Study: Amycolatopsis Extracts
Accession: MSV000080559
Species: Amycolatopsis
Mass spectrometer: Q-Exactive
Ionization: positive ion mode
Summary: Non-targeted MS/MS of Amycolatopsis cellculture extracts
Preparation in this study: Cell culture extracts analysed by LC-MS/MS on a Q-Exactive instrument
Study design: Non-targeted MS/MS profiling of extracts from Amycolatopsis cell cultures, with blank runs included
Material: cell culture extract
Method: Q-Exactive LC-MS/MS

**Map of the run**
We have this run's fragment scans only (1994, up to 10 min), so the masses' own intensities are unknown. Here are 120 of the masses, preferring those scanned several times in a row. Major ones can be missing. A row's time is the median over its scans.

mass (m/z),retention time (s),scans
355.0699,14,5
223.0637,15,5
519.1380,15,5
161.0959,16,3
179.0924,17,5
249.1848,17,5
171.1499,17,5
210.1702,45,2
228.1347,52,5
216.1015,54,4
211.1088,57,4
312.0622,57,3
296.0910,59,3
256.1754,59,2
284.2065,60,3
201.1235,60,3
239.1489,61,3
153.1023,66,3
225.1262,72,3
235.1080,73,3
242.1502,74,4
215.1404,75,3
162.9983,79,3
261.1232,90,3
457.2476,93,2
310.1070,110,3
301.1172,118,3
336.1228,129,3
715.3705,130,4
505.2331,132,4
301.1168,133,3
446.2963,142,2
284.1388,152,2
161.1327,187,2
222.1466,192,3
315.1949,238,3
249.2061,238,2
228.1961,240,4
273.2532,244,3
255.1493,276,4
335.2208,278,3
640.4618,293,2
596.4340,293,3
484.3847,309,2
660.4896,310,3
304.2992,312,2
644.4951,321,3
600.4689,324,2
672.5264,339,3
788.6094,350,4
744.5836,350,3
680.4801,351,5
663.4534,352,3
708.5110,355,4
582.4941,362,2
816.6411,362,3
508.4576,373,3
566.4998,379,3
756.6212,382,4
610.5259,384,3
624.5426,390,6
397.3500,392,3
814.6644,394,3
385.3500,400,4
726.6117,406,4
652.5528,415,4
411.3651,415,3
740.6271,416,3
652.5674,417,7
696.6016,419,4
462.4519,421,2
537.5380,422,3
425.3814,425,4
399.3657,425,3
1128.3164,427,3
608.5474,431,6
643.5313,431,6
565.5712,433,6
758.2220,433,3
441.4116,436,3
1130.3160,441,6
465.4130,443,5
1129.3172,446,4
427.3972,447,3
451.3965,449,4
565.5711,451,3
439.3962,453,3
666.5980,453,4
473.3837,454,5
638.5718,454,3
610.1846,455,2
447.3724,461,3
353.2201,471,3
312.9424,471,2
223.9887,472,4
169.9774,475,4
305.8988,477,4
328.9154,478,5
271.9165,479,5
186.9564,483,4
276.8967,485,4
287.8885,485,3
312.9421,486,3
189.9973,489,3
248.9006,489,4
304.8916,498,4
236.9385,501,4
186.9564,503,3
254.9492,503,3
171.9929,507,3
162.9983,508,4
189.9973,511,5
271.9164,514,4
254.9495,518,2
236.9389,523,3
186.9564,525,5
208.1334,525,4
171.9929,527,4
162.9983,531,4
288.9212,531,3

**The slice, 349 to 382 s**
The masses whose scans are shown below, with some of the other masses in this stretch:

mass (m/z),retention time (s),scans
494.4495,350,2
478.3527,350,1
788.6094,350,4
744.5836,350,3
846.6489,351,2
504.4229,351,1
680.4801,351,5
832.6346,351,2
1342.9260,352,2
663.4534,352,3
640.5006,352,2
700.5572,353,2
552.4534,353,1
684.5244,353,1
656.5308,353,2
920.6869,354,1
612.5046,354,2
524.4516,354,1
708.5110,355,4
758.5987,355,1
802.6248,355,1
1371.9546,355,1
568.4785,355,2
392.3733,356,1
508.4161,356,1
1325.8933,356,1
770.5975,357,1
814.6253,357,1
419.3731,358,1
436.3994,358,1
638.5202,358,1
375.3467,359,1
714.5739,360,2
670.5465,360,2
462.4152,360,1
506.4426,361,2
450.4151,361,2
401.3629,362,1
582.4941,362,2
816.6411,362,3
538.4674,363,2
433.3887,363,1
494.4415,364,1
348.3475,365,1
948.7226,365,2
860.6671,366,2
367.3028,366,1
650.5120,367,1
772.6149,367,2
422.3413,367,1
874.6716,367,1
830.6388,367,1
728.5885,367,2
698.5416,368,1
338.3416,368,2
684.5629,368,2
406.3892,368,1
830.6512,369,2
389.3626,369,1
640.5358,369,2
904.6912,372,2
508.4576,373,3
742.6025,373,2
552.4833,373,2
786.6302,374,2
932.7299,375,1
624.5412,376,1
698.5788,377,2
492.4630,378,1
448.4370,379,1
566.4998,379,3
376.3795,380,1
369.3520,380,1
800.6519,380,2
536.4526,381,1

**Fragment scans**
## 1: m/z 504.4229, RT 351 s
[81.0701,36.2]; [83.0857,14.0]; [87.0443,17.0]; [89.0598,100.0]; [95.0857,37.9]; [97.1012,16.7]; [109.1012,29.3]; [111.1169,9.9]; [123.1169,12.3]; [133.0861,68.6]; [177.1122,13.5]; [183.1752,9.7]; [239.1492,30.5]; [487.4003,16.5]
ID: Likely formula C28H54O6 ([M+NH4]+, ion C28H58NO6+).
Structure candidates for C28H54O6 [M+NH4]+, most likely first:
- CCCCCC=CCC=CCCCCCCCCOCCOCCOCCOCCOCCO (in silico) (0.17)
- none of these (0.83)
Annotated peaks:
- 81.0701: C6H9+
- 83.0857: C6H11+
- 87.0443: C4H7O2+
- 95.0857: C7H11+
- 97.1012: C7H13+
- 109.1012: C8H13+
- 111.1169: C8H15+
- 123.1169: C9H15+
- 183.1752: C12H23O+
- 239.1492: C10H23O6+
- 487.4003: C28H55O6+

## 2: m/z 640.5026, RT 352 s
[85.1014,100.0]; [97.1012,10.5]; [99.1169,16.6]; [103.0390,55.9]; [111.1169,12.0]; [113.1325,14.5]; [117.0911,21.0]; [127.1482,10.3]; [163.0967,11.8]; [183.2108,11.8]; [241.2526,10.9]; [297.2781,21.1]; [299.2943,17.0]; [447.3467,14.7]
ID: Low-mass fragments fit 127.1482 C9H19+, 113.1325 C8H17+, 111.1169 C8H15+, 103.0390 C4H7O3+, 99.1169 C7H15+, 97.1012 C7H13+, 85.1014 C6H13+. No formula scored well. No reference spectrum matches.

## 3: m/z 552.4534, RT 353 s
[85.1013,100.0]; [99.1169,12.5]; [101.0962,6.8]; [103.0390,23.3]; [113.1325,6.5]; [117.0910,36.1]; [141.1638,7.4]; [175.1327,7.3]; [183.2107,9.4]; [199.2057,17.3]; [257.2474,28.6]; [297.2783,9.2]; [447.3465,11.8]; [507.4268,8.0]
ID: Low-mass fragments fit 141.1638 C10H21+, 113.1325 C8H17+, 103.0390 C4H7O3+, 99.1169 C7H15+, 85.1013 C6H13+. No formula scored well. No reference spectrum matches.

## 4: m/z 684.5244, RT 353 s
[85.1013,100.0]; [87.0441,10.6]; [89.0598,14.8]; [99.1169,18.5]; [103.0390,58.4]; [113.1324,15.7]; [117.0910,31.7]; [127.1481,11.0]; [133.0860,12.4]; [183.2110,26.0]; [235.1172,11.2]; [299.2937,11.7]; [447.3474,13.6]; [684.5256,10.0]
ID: Likely formula C35H70O11 ([M+NH4]+, ion C35H74NO11+). Likely class: Carboxylic acids and derivatives.
Structure candidates for C35H70O11 [M+NH4]+, most likely first:
- CCCCCCCCCCCCCOCC(C)OCC(C)OCC(C)OCC(C)OCCOCCOCCOCCOCC(=O)O (in silico) (0.16)
- none of these (0.84)
Annotated peaks:
- 85.1013: C6H13+
- 87.0441: C4H7O2+
- 89.0598: C4H9O2+
- 99.1169: C7H15+
- 103.0390: C4H7O3+
- 113.1324: C8H17+
- 117.0910: C6H13O2+
- 127.1481: C9H19+
- 133.0860: C6H13O3+
- 183.2110: C13H27+
- 235.1172: C10H19O6+
- 299.2937: C19H39O2+
- 684.5256: C35H74NO11+ (precursor)

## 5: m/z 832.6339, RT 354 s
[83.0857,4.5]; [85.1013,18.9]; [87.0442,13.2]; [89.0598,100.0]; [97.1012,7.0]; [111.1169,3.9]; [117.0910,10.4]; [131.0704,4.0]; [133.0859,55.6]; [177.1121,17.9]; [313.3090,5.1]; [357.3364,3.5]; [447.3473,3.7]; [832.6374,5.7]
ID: Likely formula C42H86O14 ([M+NH4]+, ion C42H90NO14+). Likely class: Organooxygen compounds.
Annotated peaks:
- 83.0857: C6H11+
- 85.1013: C6H13+
- 87.0442: C4H7O2+
- 89.0598: C4H9O2+
- 97.1012: C7H13+
- 117.0910: C6H13O2+
- 133.0859: C6H13O3+
- 177.1121: C8H17O4+
- 313.3090: C20H41O2+
- 832.6374: C42H90NO14+ (precursor)

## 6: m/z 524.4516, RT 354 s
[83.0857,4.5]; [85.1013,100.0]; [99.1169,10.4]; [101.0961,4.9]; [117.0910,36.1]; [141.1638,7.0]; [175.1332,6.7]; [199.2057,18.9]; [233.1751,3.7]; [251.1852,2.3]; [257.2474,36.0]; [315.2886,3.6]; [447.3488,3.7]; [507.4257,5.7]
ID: Likely formula C28H58O7 ([M+NH4]+, ion C28H62NO7+). Likely class: Organooxygen compounds.
Annotated peaks:
- 83.0857: C6H11+
- 85.1013: C6H13+
- 99.1169: C7H15+
- 101.0961: C6H13O+
- 117.0910: C6H13O2+
- 141.1638: C10H21+
- 175.1332: C9H19O3+
- 199.2057: C13H27O+
- 257.2474: C16H33O2+
- 507.4257: C28H59O7+

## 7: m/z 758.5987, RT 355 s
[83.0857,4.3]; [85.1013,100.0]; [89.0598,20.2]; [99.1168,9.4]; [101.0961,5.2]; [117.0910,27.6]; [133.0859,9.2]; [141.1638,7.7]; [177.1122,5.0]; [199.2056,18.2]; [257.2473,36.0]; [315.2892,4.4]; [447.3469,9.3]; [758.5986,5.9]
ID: [M+NH4]+ of C39H80O12; a weak lead is CCCCCCCCCCCCCCCCCOCCOCCOCCOCCOCCOCCOCCOCCOCCOCCOCCO or something close to it. Likely class: Organooxygen compounds. This scan alone may not settle the call.
Annotated peaks:
- 83.0857: C6H11+
- 85.1013: C6H13+
- 89.0598: C4H9O2+
- 99.1168: C7H15+
- 101.0961: C6H13O+
- 117.0910: C6H13O2+
- 133.0859: C6H13O3+
- 141.1638: C10H21+
- 177.1122: C8H17O4+
- 199.2056: C13H27O+
- 257.2473: C16H33O2+
- 315.2892: C19H39O3+
- 758.5986: C39H84NO12+ (precursor)

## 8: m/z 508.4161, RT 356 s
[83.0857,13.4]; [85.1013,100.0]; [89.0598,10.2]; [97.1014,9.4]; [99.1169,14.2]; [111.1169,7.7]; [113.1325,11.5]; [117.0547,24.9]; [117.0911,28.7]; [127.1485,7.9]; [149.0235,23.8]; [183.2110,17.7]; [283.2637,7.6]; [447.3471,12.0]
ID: Formula candidates: C34H54NO2+, score 0.57. Under C34H54NO2+: assigned product ions: 283.2637 C18H35O2+, 183.2110 C13H27+, 127.1485 C9H19+, 117.0911 C6H13O2+, 113.1325 C8H17+, 111.1169 C8H15+, 99.1169 C7H15+, 97.1014 C7H13+, 85.1013 C6H13+, 83.0857 C6H11+. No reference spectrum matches.

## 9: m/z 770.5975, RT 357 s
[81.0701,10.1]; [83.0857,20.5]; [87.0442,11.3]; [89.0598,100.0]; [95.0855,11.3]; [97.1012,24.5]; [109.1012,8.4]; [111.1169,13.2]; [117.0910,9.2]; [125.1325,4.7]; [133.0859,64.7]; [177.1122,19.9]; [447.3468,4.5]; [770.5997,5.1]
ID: Likely formula C40H80O12 ([M+NH4]+, ion C40H84NO12+). Likely class: Organooxygen compounds.
Structure candidates for C40H80O12 [M+NH4]+, most likely first:
- CCCCCCCCC=CCCCCCCCCOCCOCCOCCOCCOCCOCCOCCOCCOCCOCCOCCO (in silico) (0.20)
- none of these (0.80)
Annotated peaks:
- 81.0701: C6H9+
- 83.0857: C6H11+
- 87.0442: C4H7O2+
- 89.0598: C4H9O2+
- 95.0855: C7H11+
- 97.1012: C7H13+
- 109.1012: C8H13+
- 111.1169: C8H15+
- 117.0910: C6H13O2+
- 125.1325: C9H17+
- 133.0859: C6H13O3+
- 177.1122: C8H17O4+
- 770.5997: C40H84NO12+ (precursor)

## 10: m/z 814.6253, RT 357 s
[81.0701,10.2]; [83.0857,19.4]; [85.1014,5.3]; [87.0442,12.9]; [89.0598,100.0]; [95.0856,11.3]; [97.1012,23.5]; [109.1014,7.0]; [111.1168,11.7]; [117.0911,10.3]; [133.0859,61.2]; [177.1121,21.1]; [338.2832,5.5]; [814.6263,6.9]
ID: Likely formula C42H84O13 ([M+NH4]+, ion C42H88NO13+). Likely class: Organooxygen compounds.
Structure candidates for C42H84O13 [M+NH4]+, most likely first:
- CCCCCCCCC=CCCCCCCCCOCCOCCOCCOCCOCCOCCOCCOCCOCCOCCOCCOCCO (in silico) (0.14)
- none of these (0.86)
Annotated peaks:
- 81.0701: C6H9+
- 83.0857: C6H11+
- 85.1014: C6H13+
- 87.0442: C4H7O2+
- 89.0598: C4H9O2+
- 95.0856: C7H11+
- 97.1012: C7H13+
- 109.1014: C8H13+
- 111.1168: C8H15+
- 117.0911: C6H13O2+
- 133.0859: C6H13O3+
- 177.1121: C8H17O4+
- 338.2832: C24H36N+
- 814.6263: C42H88NO13+ (precursor)

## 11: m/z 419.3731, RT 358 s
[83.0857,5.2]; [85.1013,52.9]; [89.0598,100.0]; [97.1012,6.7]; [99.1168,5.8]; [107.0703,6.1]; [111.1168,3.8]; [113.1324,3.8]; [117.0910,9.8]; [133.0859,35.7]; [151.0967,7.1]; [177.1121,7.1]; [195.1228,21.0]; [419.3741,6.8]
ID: Ion formula C24H51O5+; adduct and structure open. Likely class: Organooxygen compounds.
Annotated peaks:
- 83.0857: C6H11+
- 85.1013: C6H13+
- 97.1012: C7H13+
- 99.1168: C7H15+
- 107.0703: C4H11O3+
- 117.0910: C6H13O2+
- 151.0967: C6H15O4+
- 195.1228: C8H19O5+
- 419.3741: C24H51O5+ (precursor)

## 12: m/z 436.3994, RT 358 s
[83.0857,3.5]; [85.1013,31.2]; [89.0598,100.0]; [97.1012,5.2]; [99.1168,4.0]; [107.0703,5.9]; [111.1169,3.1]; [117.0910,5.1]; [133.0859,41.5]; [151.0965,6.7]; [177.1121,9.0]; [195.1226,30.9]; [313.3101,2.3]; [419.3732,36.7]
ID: Likely 2-[2-[2-(2-hexadecoxyethoxy)ethoxy]ethoxy]ethanol, CCCCCCCCCCCCCCCCOCCOCCOCCOCCO or a close isomer (C24H50O5, [M+NH4]+). Likely class: Organooxygen compounds.
Annotated peaks:
- 85.1013: C6H13+
- 97.1012: C7H13+
- 99.1168: C7H15+
- 107.0703: C4H11O3+
- 117.0910: C6H13O2+
- 151.0965: C6H15O4+
- 195.1226: C8H19O5+
- 419.3732: C24H51O5+

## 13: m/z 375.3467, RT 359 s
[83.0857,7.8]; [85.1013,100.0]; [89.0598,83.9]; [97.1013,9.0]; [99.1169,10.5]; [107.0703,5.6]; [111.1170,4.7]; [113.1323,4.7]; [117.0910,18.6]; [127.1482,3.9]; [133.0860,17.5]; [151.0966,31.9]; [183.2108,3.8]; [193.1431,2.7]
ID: [M+H]+ of C22H46O4; a weak lead is 2-[2-(2-hexadecoxyethoxy)ethoxy]ethanol, CCCCCCCCCCCCCCCCOCCOCCOCCO or something close to it. Likely class: Organooxygen compounds.
Annotated peaks:
- 83.0857: C6H11+
- 85.1013: C6H13+
- 97.1013: C7H13+
- 99.1169: C7H15+
- 107.0703: C4H11O3+
- 111.1170: C8H15+
- 113.1323: C8H17+
- 117.0910: C6H13O2+
- 151.0966: C6H15O4+

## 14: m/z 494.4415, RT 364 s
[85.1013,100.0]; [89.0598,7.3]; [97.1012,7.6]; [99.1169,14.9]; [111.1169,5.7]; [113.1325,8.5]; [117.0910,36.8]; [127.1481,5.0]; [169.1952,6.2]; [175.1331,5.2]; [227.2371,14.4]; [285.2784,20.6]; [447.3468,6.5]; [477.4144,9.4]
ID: Likely formula C27H56O6 ([M+NH4]+, ion C27H60NO6+). Likely class: Organooxygen compounds.
Structure candidates for C27H56O6 [M+NH4]+, most likely first:
- CCCCCCCCCCCCOCC(C)OCC(C)OCC(C)OCC(C)OCC(C)O (in silico) (0.20)
- CCCCCCCCCCCCOC(C)COC(C)COC(C)COC(C)COC(C)CO (0.07)
- none of these (0.73)
Annotated peaks:
- 85.1013: C6H13+
- 97.1012: C7H13+
- 99.1169: C7H15+
- 111.1169: C8H15+
- 113.1325: C8H17+
- 117.0910: C6H13O2+
- 127.1481: C9H19+
- 169.1952: C12H25+
- 175.1331: C9H19O3+
- 227.2371: C15H31O+
- 477.4144: C27H57O6+

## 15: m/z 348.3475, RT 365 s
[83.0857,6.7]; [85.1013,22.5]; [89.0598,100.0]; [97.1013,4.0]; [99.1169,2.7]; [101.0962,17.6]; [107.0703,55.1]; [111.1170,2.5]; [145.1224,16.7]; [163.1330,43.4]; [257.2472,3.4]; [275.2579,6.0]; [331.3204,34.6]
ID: Likely formula C20H42O3 ([M+NH4]+, ion C20H46NO3+). Likely class: Organooxygen compounds.
Structure candidates for C20H42O3 [M+NH4]+, most likely first:
- 1-[2-(2-butoxyethoxy)ethoxy]dodecane, CCCCCCCCCCCCOCCOCCOCCCC (0.44)
- none of these (0.56)
Annotated peaks:
- 83.0857: C6H11+
- 85.1013: C6H13+
- 101.0962: C6H13O+
- 107.0703: C4H11O3+
- 145.1224: C8H17O2+
- 163.1330: C8H19O3+
- 275.2579: C16H35O3+
- 331.3204: C20H43O3+

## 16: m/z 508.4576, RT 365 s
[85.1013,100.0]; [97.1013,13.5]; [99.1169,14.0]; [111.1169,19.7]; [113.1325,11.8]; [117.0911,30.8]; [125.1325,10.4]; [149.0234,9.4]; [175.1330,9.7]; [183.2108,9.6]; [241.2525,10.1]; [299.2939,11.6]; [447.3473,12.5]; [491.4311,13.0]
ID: Likely formula C28H58O6 ([M+NH4]+, ion C28H62NO6+). Likely class: Organooxygen compounds.
Structure candidates for C28H58O6 [M+NH4]+, most likely first:
- CCCCCCCCCCCCCOCC(C)OCC(C)OCC(C)OCC(C)OCC(C)O (in silico) (0.17)
- none of these (0.83)
Annotated peaks:
- 85.1013: C6H13+
- 97.1013: C7H13+
- 99.1169: C7H15+
- 111.1169: C8H15+
- 113.1325: C8H17+
- 117.0911: C6H13O2+
- 125.1325: C9H17+
- 175.1330: C9H19O3+
- 183.2108: C13H27+
- 241.2525: C16H33O+
- 491.4311: C28H59O6+

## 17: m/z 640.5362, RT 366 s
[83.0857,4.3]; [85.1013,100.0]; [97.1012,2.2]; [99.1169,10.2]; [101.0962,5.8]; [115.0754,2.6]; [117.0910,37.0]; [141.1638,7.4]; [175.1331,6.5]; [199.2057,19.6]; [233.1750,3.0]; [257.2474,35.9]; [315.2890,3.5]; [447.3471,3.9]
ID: Likely formula C34H70O9 ([M+NH4]+, ion C34H74NO9+). Likely class: Organooxygen compounds.
Structure candidates for C34H70O9 [M+NH4]+, most likely first:
- CCCCCCCCCCOCC(C)OCC(C)OCC(C)OCC(C)OCC(C)OCC(C)OCC(C)OCC(C)O (in silico) (0.19)
- none of these (0.81)
Annotated peaks:
- 83.0857: C6H11+
- 85.1013: C6H13+
- 99.1169: C7H15+
- 101.0962: C6H13O+
- 117.0910: C6H13O2+
- 141.1638: C10H21+
- 175.1331: C9H19O3+
- 199.2057: C13H27O+
- 257.2474: C16H33O2+

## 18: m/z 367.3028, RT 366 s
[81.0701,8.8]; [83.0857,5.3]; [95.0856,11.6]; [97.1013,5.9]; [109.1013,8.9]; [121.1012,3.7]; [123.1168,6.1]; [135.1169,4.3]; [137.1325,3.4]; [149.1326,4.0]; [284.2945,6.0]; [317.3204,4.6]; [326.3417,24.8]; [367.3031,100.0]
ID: Low-mass fragments fit 149.1326 C11H17+, 137.1325 C10H17+, 135.1169 C10H15+, 123.1168 C9H15+, 121.1012 C9H13+, 109.1013 C8H13+, 97.1013 C7H13+, 95.0856 C7H11+, 83.0857 C6H11+, 81.0701 C6H9+. No formula scored well. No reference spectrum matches.

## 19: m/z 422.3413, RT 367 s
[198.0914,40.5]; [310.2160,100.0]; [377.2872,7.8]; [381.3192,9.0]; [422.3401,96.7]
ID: Ion formula C29H44NO+; adduct and structure open.
Annotated peaks:
- 198.0914: C13H12NO+
- 310.2160: C21H28NO+
- 422.3401: C29H44NO+ (precursor)

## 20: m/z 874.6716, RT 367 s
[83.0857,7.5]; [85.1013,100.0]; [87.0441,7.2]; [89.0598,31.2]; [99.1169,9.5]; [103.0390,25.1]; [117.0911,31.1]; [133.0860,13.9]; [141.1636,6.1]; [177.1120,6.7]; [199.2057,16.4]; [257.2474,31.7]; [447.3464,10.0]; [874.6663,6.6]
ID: Low-mass fragments fit 141.1636 C10H21+, 103.0390 C4H7O3+, 99.1169 C7H15+, 89.0598 C4H9O2+, 87.0441 C4H7O2+, 85.1013 C6H13+, 83.0857 C6H11+. Commonly read as 89.0598 (polyethylene glycol unit), though other structures fit. No formula scored well. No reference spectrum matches.

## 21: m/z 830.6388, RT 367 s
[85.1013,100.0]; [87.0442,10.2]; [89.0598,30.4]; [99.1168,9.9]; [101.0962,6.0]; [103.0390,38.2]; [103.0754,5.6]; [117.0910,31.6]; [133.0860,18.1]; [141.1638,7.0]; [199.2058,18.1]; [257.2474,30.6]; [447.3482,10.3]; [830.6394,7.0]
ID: Ion formula probably C46H88NO11+. This scan alone may not settle the call.
Annotated peaks:
- 85.1013: C6H13+
- 87.0442: C4H7O2+
- 99.1168: C7H15+
- 101.0962: C6H13O+
- 103.0390: C4H7O3+
- 103.0754: C5H11O2+
- 117.0910: C6H13O2+
- 141.1638: C10H21+
- 199.2058: C13H27O+
- 257.2474: C16H33O2+
- 447.3482: C28H47O4+
- 830.6394: C46H88NO11+ (precursor)

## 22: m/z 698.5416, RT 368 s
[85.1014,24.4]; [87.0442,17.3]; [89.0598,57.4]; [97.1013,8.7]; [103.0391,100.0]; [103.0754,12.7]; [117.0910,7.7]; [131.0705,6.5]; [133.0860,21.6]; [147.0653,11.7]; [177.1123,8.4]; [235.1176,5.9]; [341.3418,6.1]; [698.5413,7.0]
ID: Likely formula C36H72O11 ([M+NH4]+, ion C36H76NO11+). Likely class: Carboxylic acids and derivatives.
Structure candidates for C36H72O11 [M+NH4]+, most likely first:
- CCCCCCCCCCCCCCCCCCOCCOCCOCCOCCOCCOCCOCCOCCOCC(=O)O (0.49)
- none of these (0.51)
Annotated peaks:
- 85.1014: C6H13+
- 87.0442: C4H7O2+
- 89.0598: C4H9O2+
- 97.1013: C7H13+
- 103.0391: C4H7O3+
- 103.0754: C5H11O2+
- 117.0910: C6H13O2+
- 131.0705: C6H11O3+
- 133.0860: C6H13O3+
- 147.0653: C6H11O4+
- 177.1123: C8H17O4+
- 235.1176: C10H19O6+
- 341.3418: C22H45O2+
- 698.5413: C36H76NO11+ (precursor)

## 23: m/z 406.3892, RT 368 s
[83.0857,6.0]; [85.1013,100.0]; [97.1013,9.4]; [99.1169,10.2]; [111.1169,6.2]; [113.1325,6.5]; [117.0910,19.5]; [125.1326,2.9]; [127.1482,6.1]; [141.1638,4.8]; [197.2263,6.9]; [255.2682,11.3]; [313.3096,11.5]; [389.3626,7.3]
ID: Likely formula C23H48O4 ([M+NH4]+, ion C23H52NO4+).
Structure candidates for C23H48O4 [M+NH4]+, most likely first:
- CCCCCCCCCCCCCCOCC(C)OCC(C)OCC(C)O (0.23)
- 2-[2-(2-tetradecoxypropoxy)propoxy]propan-1-ol, CCCCCCCCCCCCCCOC(C)COC(C)COC(C)CO (0.03)
- none of these (0.74)
Annotated peaks:
- 83.0857: C6H11+
- 85.1013: C6H13+
- 97.1013: C7H13+
- 99.1169: C7H15+
- 111.1169: C8H15+
- 113.1325: C8H17+
- 117.0910: C6H13O2+
- 127.1482: C9H19+
- 141.1638: C10H21+
- 197.2263: C14H29+
- 313.3096: C20H41O2+
- 389.3626: C23H49O4+

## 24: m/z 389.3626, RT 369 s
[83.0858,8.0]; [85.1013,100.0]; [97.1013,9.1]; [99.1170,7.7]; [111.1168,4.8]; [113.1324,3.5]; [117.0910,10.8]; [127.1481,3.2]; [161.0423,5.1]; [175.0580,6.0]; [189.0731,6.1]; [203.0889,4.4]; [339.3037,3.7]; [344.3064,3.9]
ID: Elutes with scan 23, and together they fit one molecule, C23H48O4, as [M+NH4]+ there and [M+H]+ here. That would make the ion C23H49O4+.
Structure candidates for C23H48O4 [M+H]+, most likely first:
- CCCCCCCCCCCCCCOCC(C)OCC(C)OCC(C)O (0.06)
- 2-[2-(2-heptadecoxyethoxy)ethoxy]ethanol, CCCCCCCCCCCCCCCCCOCCOCCOCCO (0.04)
- none of these (0.90)
Annotated peaks:
- 83.0858: C6H11+
- 85.1013: C6H13+
- 97.1013: C7H13+
- 99.1170: C7H15+
- 111.1168: C8H15+
- 117.0910: C6H13O2+

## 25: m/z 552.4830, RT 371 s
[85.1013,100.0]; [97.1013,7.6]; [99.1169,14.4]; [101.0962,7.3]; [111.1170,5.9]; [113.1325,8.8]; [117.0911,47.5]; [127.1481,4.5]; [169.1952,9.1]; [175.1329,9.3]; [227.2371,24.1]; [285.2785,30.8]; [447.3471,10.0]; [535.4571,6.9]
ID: Likely formula C30H62O7 ([M+NH4]+, ion C30H66NO7+). Likely class: Organooxygen compounds.
Structure candidates for C30H62O7 [M+NH4]+, most likely first:
- CCCCCCCCCCCCOCC(C)OCC(C)OCC(C)OCC(C)OCC(C)OCC(C)O (0.43)
- none of these (0.57)
Annotated peaks:
- 85.1013: C6H13+
- 97.1013: C7H13+
- 99.1169: C7H15+
- 101.0962: C6H13O+
- 111.1170: C8H15+
- 113.1325: C8H17+
- 117.0911: C6H13O2+
- 127.1481: C9H19+
- 169.1952: C12H25+
- 175.1329: C9H19O3+
- 227.2371: C15H31O+
- 285.2785: C18H37O2+
- 535.4571: C30H63O7+

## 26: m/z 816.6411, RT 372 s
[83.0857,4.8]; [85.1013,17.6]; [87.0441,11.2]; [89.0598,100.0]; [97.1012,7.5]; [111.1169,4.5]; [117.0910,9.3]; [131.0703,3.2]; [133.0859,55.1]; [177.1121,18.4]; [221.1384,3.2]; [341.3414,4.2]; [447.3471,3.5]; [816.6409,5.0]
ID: Likely formula C42H86O13 ([M+NH4]+, ion C42H90NO13+). Likely class: Organooxygen compounds.
Annotated peaks:
- 83.0857: C6H11+
- 85.1013: C6H13+
- 87.0441: C4H7O2+
- 89.0598: C4H9O2+
- 97.1012: C7H13+
- 111.1169: C8H15+
- 117.0910: C6H13O2+
- 133.0859: C6H13O3+
- 177.1121: C8H17O4+
- 341.3414: C22H45O2+
- 816.6409: C42H90NO13+ (precursor)

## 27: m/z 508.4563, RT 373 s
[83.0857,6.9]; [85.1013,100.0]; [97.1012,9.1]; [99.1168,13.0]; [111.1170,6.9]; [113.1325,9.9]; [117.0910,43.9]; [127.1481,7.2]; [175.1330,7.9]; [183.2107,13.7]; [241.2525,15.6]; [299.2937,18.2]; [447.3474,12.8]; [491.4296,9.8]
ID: Likely formula C28H58O6 ([M+NH4]+, ion C28H62NO6+). Likely class: Organooxygen compounds.
Structure candidates for C28H58O6 [M+NH4]+, most likely first:
- CCCCCCCCCCCCCOCC(C)OCC(C)OCC(C)OCC(C)OCC(C)O (in silico) (0.17)
- none of these (0.83)
Annotated peaks:
- 83.0857: C6H11+
- 85.1013: C6H13+
- 97.1012: C7H13+
- 99.1168: C7H15+
- 111.1170: C8H15+
- 113.1325: C8H17+
- 117.0910: C6H13O2+
- 127.1481: C9H19+
- 175.1330: C9H19O3+
- 183.2107: C13H27+
- 241.2525: C16H33O+
- 491.4296: C28H59O6+

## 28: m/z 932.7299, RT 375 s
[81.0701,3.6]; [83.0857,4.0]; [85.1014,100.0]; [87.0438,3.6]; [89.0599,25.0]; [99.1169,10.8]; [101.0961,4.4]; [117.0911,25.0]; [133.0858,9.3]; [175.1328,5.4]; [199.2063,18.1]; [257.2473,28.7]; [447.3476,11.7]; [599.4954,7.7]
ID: Low-mass fragments fit 99.1169 C7H15+, 89.0599 C4H9O2+, 85.1014 C6H13+. Commonly read as 89.0599 (polyethylene glycol unit), though other structures fit. No formula scored well. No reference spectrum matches.

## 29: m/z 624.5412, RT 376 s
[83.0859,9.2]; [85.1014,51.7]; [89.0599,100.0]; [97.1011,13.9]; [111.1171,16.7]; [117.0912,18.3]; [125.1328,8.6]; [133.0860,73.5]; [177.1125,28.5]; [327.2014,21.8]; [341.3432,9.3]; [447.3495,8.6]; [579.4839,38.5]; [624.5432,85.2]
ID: Likely formula C34H70O8 ([M+NH4]+, ion C34H74NO8+). Likely class: Organooxygen compounds.
Structure candidates for C34H70O8 [M+NH4]+, most likely first:
- CCCCCCCCCCCCCCCCCCCCOCCOCCOCCOCCOCCOCCOCCO (in silico) (0.16)
- CC(C)CCCC(C)CCCC(C)CCCC(C)CCOCCOCCOCCOCCOCCOCCOCCO (0.06)
- none of these (0.78)
Annotated peaks:
- 83.0859: C6H11+
- 85.1014: C6H13+
- 97.1011: C7H13+
- 111.1171: C8H15+
- 117.0912: C6H13O2+
- 125.1328: C9H17+
- 327.2014: C14H31O8+
- 341.3432: C22H45O2+
- 579.4839: C32H67O8+
- 624.5432: C34H74NO8+ (precursor)

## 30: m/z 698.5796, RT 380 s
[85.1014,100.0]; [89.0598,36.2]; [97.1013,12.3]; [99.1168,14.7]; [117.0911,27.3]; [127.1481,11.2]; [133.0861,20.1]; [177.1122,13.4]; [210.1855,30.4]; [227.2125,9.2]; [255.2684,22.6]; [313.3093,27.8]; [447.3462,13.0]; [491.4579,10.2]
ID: Ion formula probably C37H80NO10+.
Annotated peaks:
- 85.1014: C6H13+
- 97.1013: C7H13+
- 99.1168: C7H15+
- 117.0911: C6H13O2+
- 127.1481: C9H19+
- 210.1855: C13H24NO+
- 255.2684: C17H35O+
- 313.3093: C20H41O2+

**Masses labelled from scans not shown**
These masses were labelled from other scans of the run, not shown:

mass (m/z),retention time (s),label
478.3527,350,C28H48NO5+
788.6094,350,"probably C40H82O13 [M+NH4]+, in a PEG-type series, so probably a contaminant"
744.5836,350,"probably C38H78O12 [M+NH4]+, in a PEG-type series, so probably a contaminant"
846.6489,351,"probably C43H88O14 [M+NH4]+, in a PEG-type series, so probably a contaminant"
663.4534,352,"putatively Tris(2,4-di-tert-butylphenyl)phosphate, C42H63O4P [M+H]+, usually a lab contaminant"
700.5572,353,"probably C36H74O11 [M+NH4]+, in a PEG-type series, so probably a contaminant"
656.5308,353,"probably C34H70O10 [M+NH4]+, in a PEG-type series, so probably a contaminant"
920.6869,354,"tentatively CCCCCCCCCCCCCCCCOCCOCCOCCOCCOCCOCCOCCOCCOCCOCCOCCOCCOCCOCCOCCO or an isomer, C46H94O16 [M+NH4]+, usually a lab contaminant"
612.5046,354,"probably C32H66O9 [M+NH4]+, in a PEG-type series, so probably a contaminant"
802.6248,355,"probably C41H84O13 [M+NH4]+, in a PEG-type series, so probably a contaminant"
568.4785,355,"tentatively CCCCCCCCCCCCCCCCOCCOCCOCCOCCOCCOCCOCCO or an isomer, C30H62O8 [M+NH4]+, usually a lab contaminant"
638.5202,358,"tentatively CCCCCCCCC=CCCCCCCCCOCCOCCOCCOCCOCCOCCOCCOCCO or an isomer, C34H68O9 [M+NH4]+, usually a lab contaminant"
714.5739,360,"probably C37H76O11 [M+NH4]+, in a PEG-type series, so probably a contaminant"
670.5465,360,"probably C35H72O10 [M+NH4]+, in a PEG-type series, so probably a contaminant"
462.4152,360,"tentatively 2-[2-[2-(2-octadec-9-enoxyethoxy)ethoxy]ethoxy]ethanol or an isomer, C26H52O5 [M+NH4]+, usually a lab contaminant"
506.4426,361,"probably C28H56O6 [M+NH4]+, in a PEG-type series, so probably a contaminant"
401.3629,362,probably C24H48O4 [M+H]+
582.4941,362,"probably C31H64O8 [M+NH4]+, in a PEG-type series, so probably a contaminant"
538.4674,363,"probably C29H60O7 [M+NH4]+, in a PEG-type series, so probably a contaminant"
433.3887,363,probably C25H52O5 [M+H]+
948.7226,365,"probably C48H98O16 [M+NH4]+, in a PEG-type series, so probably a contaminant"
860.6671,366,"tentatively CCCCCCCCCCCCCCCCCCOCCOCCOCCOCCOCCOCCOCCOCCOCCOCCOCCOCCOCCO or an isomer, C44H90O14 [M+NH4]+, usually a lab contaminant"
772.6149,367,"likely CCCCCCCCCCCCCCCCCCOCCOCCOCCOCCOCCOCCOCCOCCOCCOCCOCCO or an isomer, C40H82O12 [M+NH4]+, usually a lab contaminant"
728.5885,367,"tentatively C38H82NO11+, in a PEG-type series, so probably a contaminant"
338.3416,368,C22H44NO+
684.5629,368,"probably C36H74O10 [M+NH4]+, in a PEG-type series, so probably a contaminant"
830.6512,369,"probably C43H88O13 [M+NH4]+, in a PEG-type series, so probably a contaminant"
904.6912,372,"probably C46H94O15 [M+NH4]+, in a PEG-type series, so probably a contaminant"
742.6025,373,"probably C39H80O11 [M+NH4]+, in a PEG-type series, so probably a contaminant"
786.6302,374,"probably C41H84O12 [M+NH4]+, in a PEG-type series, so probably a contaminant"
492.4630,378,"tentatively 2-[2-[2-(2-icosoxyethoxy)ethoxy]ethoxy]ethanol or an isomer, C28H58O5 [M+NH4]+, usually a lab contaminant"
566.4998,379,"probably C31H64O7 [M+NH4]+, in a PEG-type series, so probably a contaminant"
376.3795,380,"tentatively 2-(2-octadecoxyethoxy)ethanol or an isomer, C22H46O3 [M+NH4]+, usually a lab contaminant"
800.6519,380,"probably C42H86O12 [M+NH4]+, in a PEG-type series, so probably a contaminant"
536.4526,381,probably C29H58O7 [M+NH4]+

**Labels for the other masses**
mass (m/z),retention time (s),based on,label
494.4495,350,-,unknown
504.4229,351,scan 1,probably C28H54O6 [M+NH4]+
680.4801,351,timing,"probably [M+NH4]+ of the molecule that gives 663.4534 (putatively Tris(2,4-di-tert-butylphenyl)phosphate), usually a lab contaminant"
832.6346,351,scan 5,"probably C42H86O14 [M+NH4]+, in a PEG-type series, so probably a contaminant"
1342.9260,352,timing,"probably [2M+NH4]+ of the molecule that gives 663.4534 (putatively Tris(2,4-di-tert-butylphenyl)phosphate), usually a lab contaminant"
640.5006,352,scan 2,unknown
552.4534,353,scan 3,unknown
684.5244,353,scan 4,probably C35H70O11 [M+NH4]+
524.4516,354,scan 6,"probably C28H58O7 [M+NH4]+, in a PEG-type series, so probably a contaminant"
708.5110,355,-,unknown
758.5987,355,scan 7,"tentatively CCCCCCCCCCCCCCCCCOCCOCCOCCOCCOCCOCCOCCOCCOCCOCCOCCO or an isomer, C39H80O12 [M+NH4]+, usually a lab contaminant"
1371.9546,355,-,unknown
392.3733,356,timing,"probably [M+NH4]+ of the molecule that gives 375.3467 (tentatively 2-[2-(2-hexadecoxyethoxy)ethoxy]ethanol or an isomer), usually a lab contaminant"
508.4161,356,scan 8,unknown
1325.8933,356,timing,"probably [2M+H]+ of the molecule that gives 663.4534 (putatively Tris(2,4-di-tert-butylphenyl)phosphate), usually a lab contaminant"
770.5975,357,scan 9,"probably C40H80O12 [M+NH4]+, in a PEG-type series, so probably a contaminant"
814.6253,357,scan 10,"probably C42H84O13 [M+NH4]+, in a PEG-type series, so probably a contaminant"
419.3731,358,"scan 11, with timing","probably [M+H]+ of the molecule that gives 436.3994 (C24H50O5), usually a lab contaminant"
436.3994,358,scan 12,"likely 2-[2-[2-(2-hexadecoxyethoxy)ethoxy]ethoxy]ethanol or an isomer, C24H50O5 [M+NH4]+, usually a lab contaminant"
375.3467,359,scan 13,"tentatively 2-[2-(2-hexadecoxyethoxy)ethoxy]ethanol or an isomer, C22H46O4 [M+H]+, usually a lab contaminant"
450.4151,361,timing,probably [M+NH4]+ of the molecule that gives 433.3887 (C25H52O5)
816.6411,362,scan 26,"probably C42H86O13 [M+NH4]+, in a PEG-type series, so probably a contaminant"
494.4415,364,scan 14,"probably C27H56O6 [M+NH4]+, in a PEG-type series, so probably a contaminant"
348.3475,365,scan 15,"probably C20H42O3 [M+NH4]+, in a PEG-type series, so probably a contaminant"
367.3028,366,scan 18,unknown
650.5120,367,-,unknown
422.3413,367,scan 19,C29H44NO+
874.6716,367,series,"probably a PEG-type polymer or detergent, in a series 44.026 Da apart in neutral mass"
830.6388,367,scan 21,"tentatively C46H88NO11+, in a PEG-type series, so probably a contaminant"
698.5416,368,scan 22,probably C36H72O11 [M+NH4]+
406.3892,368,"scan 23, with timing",probably [M+NH4]+ of the molecule that gives 389.3626 (C23H48O4)
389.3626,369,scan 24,probably C23H48O4 [M+H]+
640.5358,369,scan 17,"probably C34H70O9 [M+NH4]+, in a PEG-type series, so probably a contaminant"
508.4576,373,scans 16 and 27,"probably C28H58O6 [M+NH4]+, in a PEG-type series, so probably a contaminant"
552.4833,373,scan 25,"probably C30H62O7 [M+NH4]+, in a PEG-type series, so probably a contaminant"
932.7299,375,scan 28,unknown
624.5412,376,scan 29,"probably C34H70O8 [M+NH4]+, in a PEG-type series, so probably a contaminant"
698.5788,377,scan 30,"tentatively C37H80NO10+, in a PEG-type series, so probably a contaminant"
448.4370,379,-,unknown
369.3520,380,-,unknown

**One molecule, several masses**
- At 352 s, 4 masses probably come from one molecule, putatively Tris(2,4-di-tert-butylphenyl)phosphate (C42H63O4P), usually a lab contaminant: 663.4534 [M+H]+, 680.4801 [M+NH4]+, 1325.8933 [2M+H]+ and 1342.9260 [2M+NH4]+.
- At 358 s, 2 masses probably come from one molecule, likely 2-[2-[2-(2-hexadecoxyethoxy)ethoxy]ethoxy]ethanol or an isomer (C24H50O5), usually a lab contaminant: 436.3994 [M+NH4]+ and 419.3731 [M+H]+.
- At 359 s, 2 masses probably come from one molecule, tentatively 2-[2-(2-hexadecoxyethoxy)ethoxy]ethanol or an isomer (C22H46O4), usually a lab contaminant: 375.3467 [M+H]+ and 392.3733 [M+NH4]+.
- At 363 s, 2 masses probably come from one molecule, C25H52O5: 433.3887 [M+H]+ and 450.4151 [M+NH4]+.
- At 369 s, 2 masses probably come from one molecule, C23H48O4: 389.3626 [M+H]+ and 406.3892 [M+NH4]+.